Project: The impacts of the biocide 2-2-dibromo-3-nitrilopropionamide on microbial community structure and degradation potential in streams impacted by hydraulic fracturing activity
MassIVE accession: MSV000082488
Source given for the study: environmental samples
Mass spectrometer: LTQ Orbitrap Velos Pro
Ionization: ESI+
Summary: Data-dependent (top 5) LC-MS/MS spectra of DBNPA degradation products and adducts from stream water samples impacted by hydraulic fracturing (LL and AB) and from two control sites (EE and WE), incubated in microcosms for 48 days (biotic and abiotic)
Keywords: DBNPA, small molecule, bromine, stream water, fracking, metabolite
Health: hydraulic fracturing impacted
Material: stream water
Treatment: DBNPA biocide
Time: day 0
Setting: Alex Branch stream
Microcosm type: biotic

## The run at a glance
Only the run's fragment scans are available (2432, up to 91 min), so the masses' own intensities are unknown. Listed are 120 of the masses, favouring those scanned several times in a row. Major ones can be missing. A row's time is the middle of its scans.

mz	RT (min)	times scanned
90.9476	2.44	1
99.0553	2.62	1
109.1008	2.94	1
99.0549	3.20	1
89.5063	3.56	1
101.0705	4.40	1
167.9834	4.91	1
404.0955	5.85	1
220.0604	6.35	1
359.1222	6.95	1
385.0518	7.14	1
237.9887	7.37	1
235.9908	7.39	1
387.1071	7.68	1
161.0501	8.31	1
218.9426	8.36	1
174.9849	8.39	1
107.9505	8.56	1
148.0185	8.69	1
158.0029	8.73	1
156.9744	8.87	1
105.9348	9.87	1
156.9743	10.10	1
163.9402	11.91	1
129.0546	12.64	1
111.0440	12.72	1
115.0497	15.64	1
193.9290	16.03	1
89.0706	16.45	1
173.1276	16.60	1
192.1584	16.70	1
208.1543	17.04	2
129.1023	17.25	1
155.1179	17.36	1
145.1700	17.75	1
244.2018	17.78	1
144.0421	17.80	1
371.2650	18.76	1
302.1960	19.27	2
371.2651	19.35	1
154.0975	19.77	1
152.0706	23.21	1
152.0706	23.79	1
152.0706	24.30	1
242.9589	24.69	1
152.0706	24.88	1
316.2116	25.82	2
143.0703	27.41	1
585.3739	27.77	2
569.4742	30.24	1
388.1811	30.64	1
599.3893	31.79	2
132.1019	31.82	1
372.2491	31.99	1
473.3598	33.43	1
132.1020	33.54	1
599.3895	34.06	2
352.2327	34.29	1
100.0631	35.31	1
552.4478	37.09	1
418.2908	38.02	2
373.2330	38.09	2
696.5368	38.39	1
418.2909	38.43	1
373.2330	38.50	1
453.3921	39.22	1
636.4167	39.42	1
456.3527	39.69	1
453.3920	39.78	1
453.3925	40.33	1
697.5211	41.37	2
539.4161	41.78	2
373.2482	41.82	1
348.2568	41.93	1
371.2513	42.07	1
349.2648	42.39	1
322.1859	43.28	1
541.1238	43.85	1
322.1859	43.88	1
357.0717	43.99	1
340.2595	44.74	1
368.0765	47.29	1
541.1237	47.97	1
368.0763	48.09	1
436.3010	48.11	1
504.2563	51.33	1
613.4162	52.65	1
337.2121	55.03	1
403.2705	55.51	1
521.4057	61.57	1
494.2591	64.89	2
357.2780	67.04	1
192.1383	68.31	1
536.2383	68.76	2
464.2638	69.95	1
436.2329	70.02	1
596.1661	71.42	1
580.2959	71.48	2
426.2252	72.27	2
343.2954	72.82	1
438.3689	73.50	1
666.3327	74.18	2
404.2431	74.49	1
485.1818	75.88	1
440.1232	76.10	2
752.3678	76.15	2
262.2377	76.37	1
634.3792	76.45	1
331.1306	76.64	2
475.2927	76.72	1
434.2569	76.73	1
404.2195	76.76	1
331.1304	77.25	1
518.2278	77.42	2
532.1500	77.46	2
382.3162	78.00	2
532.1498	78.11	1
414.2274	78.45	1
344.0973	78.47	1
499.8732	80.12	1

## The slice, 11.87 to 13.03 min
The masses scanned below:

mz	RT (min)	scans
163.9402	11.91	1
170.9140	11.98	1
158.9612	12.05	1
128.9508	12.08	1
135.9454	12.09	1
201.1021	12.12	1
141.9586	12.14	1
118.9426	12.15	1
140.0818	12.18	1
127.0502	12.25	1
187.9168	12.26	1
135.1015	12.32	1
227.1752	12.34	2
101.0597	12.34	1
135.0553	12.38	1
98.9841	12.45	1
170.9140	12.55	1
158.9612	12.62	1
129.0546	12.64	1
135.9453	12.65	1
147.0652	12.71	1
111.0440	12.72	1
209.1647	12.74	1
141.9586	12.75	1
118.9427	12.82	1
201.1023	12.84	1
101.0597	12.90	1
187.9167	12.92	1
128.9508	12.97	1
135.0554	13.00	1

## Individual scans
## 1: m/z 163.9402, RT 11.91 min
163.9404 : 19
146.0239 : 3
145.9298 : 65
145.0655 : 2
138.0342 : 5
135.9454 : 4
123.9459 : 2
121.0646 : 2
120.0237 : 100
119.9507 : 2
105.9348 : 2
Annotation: Reads as inorganic or metal-containing ion. Confidence 0.80.

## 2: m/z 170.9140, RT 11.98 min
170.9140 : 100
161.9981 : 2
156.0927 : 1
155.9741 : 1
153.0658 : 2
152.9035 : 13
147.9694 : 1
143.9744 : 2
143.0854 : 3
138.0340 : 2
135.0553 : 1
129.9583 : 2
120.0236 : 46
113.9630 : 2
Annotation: Reads as inorganic or metal-containing ion. A better scan would help confirm this. Confidence 0.77.

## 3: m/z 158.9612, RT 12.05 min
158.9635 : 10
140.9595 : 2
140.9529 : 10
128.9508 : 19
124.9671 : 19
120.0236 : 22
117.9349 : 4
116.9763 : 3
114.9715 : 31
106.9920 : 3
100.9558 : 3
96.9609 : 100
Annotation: Reads as inorganic or metal-containing ion. Confidence 0.80.

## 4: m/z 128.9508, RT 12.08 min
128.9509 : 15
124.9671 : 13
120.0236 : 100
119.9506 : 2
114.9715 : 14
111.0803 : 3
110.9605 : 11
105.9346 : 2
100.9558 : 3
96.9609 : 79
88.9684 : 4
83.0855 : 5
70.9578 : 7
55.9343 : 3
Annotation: Reads as inorganic or metal-containing ion. Confidence 0.80.

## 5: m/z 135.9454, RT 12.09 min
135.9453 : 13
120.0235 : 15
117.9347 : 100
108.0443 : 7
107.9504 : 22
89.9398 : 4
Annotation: Reads as inorganic or metal-containing ion. Confidence 0.80.

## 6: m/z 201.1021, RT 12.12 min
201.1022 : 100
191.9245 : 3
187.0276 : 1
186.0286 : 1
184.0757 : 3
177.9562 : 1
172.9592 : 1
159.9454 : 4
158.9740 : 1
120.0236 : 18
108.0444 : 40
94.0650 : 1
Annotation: Tentatively 4,4`-Oxydianiline, Nc1ccc(Oc2ccc(N)cc2)cc1 (C12H12N2O, [M+H]+). Confidence 0.53. Likely class: Benzene and substituted derivatives. A better scan would help confirm this.
Ranked candidates for C12H12N2O [M+H]+: 4,4`-Oxydianiline, Nc1ccc(Oc2ccc(N)cc2)cc1 (0.53) | none of these (0.47)
Peak formulas, by exact mass: 108.0444 C6H6NO+ (loss of C6H7N) | 184.0757 C12H10NO+ (loss of NH3) | 201.1022 C12H13N2O+ (precursor)

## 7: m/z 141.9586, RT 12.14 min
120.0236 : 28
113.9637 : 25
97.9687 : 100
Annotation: Reads as inorganic or metal-containing ion. Confidence 0.80.

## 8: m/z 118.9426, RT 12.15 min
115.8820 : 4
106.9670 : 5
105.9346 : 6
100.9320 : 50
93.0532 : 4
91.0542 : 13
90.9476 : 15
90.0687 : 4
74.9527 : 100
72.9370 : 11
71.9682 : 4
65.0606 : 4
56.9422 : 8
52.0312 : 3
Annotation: Reads as inorganic or metal-containing ion. Confidence 0.80.

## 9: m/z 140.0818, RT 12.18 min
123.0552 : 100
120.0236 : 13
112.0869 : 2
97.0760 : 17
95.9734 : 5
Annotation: Ion formula C6H10N3O+; adduct and structure open. Confidence 0.97.
Peak formulas, by exact mass: 97.0760 C5H9N2+ (loss of HNCO) | 123.0552 C6H7N2O+ (loss of NH3)

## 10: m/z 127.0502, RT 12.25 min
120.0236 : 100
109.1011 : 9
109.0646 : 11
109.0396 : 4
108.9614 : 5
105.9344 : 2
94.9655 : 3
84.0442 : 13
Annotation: Likely formula C5H6N2O2 ([M+H]+, ion C5H7N2O2+). Some main peaks are unassigned, so the spectrum may be mixed.

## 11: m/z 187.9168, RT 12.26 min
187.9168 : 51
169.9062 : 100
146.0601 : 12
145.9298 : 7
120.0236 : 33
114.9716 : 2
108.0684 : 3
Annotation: Reads as inorganic or metal-containing ion. Confidence 0.80.

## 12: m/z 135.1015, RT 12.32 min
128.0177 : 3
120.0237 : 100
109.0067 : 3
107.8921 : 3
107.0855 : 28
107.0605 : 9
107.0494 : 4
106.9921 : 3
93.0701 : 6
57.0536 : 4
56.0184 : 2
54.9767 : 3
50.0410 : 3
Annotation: No annotation.

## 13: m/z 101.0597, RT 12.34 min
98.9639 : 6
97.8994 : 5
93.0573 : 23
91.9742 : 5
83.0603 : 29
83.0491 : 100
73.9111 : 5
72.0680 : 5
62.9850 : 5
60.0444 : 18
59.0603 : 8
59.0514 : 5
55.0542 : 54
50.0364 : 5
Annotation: Ion formula probably C5H9O2+. This spectrum alone may not be enough to confirm it. Confidence 0.72.
Peak formulas, by exact mass: 55.0542 C4H7+ (loss of CH2O2) | 83.0491 C5H7O+ (loss of H2O)

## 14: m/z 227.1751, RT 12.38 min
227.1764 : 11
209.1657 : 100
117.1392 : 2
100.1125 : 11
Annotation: Likely formula C12H22N2O2 ([M+H]+, ion C12H23N2O2+). Confidence 0.80.
Ranked candidates for C12H22N2O2 [M+H]+: 1,8-diazacyclotetradecane-2,7-dione, O=C1CCCCC(=O)NCCCCCCN1 (0.23) | none of these (0.77)
Peak formulas, by exact mass: 100.1125 C6H14N+ | 209.1657 C12H21N2O+ (loss of H2O) | 227.1764 C12H23N2O2+ (precursor)

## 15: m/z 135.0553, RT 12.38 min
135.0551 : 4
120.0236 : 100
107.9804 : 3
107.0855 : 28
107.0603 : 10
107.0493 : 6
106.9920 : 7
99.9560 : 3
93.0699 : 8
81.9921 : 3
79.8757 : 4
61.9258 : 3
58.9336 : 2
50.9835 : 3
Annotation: Likely formula C7H6N2O ([M+H]+, ion C7H7N2O+). Some main peaks are unassigned, so the spectrum may be mixed.

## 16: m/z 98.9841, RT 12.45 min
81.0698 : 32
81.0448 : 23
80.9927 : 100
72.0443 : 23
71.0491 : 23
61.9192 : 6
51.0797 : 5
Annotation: No confident match or formula.

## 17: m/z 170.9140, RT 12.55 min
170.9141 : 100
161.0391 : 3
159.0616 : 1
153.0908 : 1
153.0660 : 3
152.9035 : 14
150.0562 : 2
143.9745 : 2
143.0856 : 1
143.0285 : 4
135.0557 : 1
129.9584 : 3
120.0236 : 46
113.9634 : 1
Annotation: Reads as inorganic or metal-containing ion. A better scan would help confirm this. Confidence 0.78.

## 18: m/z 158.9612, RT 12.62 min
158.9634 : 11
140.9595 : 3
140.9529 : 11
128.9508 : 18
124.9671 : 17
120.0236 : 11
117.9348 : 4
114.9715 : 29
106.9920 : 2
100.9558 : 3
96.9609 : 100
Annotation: Reads as inorganic or metal-containing ion. Confidence 0.80.

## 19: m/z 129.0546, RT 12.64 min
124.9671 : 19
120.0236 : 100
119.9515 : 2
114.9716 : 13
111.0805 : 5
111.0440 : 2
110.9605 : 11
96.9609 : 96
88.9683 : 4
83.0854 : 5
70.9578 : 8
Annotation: Ion formula probably C6H9O3+. This ion alone may not settle the call. Some main peaks are unassigned, so the spectrum may be mixed.

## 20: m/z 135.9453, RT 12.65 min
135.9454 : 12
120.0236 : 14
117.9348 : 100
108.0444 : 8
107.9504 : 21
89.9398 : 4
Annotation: Reads as inorganic or metal-containing ion. Confidence 0.80.

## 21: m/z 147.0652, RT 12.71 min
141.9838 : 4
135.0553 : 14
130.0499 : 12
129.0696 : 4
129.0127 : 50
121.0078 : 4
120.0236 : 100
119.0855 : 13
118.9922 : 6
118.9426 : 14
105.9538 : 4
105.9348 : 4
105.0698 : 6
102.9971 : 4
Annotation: Likely formula C6H10O4 ([M+H]+, ion C6H11O4+). Some main peaks are unassigned, so the spectrum may be mixed.

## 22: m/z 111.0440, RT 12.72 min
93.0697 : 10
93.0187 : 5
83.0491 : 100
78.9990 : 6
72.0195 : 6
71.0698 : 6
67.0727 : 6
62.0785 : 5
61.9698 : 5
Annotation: Ion formula probably C6H7O2+. This ion alone may not settle the call. Confidence 0.67.
Peak formulas, by exact mass: 83.0491 C5H7O+ (loss of CO)

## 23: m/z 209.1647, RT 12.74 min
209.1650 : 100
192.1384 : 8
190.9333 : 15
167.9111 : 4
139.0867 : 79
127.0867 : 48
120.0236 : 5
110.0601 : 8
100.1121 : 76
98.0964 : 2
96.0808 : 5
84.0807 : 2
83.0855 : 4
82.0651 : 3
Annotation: Likely formula C12H20N2O ([M+H]+, ion C12H21N2O+). Confidence 0.92.
Peak formulas, by exact mass: 83.0855 C6H11+ | 96.0808 C6H10N+ | 100.1121 C6H14N+ | 110.0601 C6H8NO+ (loss of C6H13N) | 127.0867 C6H11N2O+ (loss of C6H10) | 139.0867 C7H11N2O+ (loss of C5H10) | 192.1384 C12H18NO+ (loss of NH3) | 209.1650 C12H21N2O+ (precursor)

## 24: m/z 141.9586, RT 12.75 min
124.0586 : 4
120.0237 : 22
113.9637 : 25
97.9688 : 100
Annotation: Reads as inorganic or metal-containing ion. Confidence 0.80.

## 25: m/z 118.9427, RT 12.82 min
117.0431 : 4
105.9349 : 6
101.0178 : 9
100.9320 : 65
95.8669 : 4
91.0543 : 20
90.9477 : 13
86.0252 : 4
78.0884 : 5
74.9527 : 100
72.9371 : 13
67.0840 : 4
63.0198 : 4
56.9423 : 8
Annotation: Reads as inorganic or metal-containing ion. Confidence 0.80.

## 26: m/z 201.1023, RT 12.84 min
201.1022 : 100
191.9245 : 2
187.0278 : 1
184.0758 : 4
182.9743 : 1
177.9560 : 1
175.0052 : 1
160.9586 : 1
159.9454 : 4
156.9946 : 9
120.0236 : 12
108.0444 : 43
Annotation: Ion formula probably C12H13N2O+. This spectrum alone may not be enough to confirm it. Confidence 0.60.
Ranked candidates for C12H12N2O [M+H]+: 4,4`-Oxydianiline, Nc1ccc(Oc2ccc(N)cc2)cc1 (0.27) | none of these (0.73)
Peak formulas, by exact mass: 108.0444 C6H6NO+ (loss of C6H7N) | 184.0758 C12H10NO+ (loss of NH3) | 201.1022 C12H13N2O+ (precursor)

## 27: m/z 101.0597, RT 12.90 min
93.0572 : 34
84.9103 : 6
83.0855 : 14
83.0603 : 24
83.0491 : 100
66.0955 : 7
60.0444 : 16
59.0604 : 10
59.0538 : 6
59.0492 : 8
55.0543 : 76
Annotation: Ion formula probably C5H9O2+. This spectrum alone may not be enough to confirm it. Confidence 0.76.
Ranked candidates for C5H8O2 [M+H]+: Gamma-Valerolactone, CC1CCC(=O)O1 (0.20) | 4-ethyloxetan-2-one, CCC1CC(=O)O1 (0.03) | 5-valerolactone, O=C1CCCCO1 (0.03) | pent-2-enoic acid, CCC=CC(=O)O (0.03) | none of these (0.71)
Peak formulas, by exact mass: 55.0543 C4H7+ (loss of CH2O2) | 59.0492 C3H7O+ (loss of C2H2O) | 83.0491 C5H7O+ (loss of H2O)

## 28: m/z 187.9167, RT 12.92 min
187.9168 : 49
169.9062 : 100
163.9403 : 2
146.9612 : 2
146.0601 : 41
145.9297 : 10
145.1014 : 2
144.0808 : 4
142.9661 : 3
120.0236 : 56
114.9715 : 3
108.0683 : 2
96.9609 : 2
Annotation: Reads as inorganic or metal-containing ion. Confidence 0.80.

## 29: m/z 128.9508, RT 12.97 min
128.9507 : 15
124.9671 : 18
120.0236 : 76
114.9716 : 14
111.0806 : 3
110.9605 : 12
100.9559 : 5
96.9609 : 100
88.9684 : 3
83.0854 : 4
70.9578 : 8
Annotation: Reads as inorganic or metal-containing ion. Confidence 0.80.

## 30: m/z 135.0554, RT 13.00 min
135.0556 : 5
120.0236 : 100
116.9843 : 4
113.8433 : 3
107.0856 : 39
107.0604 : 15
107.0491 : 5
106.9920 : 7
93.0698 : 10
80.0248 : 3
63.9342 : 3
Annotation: Likely formula C7H6N2O ([M+H]+, ion C7H7N2O+). Some main peaks are unassigned, so the spectrum may be mixed.

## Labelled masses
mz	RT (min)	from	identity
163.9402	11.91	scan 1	probably an inorganic or metal-containing ion
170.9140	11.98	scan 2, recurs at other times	probably an inorganic or metal-containing ion (perhaps background, or a peak's tail)
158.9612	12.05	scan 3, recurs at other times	probably an inorganic or metal-containing ion (perhaps background, or a peak's tail)
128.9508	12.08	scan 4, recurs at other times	probably an inorganic or metal-containing ion (perhaps background, or a peak's tail)
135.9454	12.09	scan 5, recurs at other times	probably an inorganic or metal-containing ion (perhaps background, or a peak's tail)
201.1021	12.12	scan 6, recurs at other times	tentatively 4,4`-Oxydianiline, C12H12N2O [M+H]+, usually a lab contaminant (perhaps background, or a peak's tail)
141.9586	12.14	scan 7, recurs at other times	probably an inorganic or metal-containing ion (perhaps background, or a peak's tail)
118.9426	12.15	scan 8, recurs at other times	probably an inorganic or metal-containing ion (perhaps background, or a peak's tail)
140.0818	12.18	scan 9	C6H10N3O+
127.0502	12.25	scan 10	probably C5H6N2O2 [M+H]+ (the spectrum may be mixed)
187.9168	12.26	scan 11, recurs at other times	probably an inorganic or metal-containing ion (perhaps background, or a peak's tail)
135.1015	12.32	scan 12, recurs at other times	unlabelled (perhaps background, or a peak's tail)
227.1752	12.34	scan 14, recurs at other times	probably C12H22N2O2 [M+H]+ (perhaps background, or a peak's tail)
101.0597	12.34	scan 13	tentatively C5H9O2+
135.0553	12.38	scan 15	probably C7H6N2O [M+H]+ (the spectrum may be mixed)
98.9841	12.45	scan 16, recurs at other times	unlabelled (perhaps background, or a peak's tail)
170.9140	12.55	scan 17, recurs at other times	probably an inorganic or metal-containing ion (perhaps background, or a peak's tail)
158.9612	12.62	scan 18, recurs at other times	probably an inorganic or metal-containing ion (perhaps background, or a peak's tail)
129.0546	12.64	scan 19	tentatively C6H9O3+ (the spectrum may be mixed)
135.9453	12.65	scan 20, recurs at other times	probably an inorganic or metal-containing ion (perhaps background, or a peak's tail)
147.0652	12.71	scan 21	probably C6H10O4 [M+H]+ (the spectrum may be mixed)
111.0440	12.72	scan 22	tentatively C6H7O2+
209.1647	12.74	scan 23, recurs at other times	probably C12H20N2O [M+H]+ (perhaps background, or a peak's tail)
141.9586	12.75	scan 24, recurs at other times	probably an inorganic or metal-containing ion (perhaps background, or a peak's tail)
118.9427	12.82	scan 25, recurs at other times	probably an inorganic or metal-containing ion (perhaps background, or a peak's tail)
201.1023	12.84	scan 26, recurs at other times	tentatively C12H13N2O+ (perhaps background, or a peak's tail)
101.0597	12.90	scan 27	tentatively C5H9O2+
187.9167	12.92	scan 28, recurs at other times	probably an inorganic or metal-containing ion (perhaps background, or a peak's tail)
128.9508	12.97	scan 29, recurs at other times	probably an inorganic or metal-containing ion (perhaps background, or a peak's tail)
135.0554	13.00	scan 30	probably C7H6N2O [M+H]+ (the spectrum may be mixed)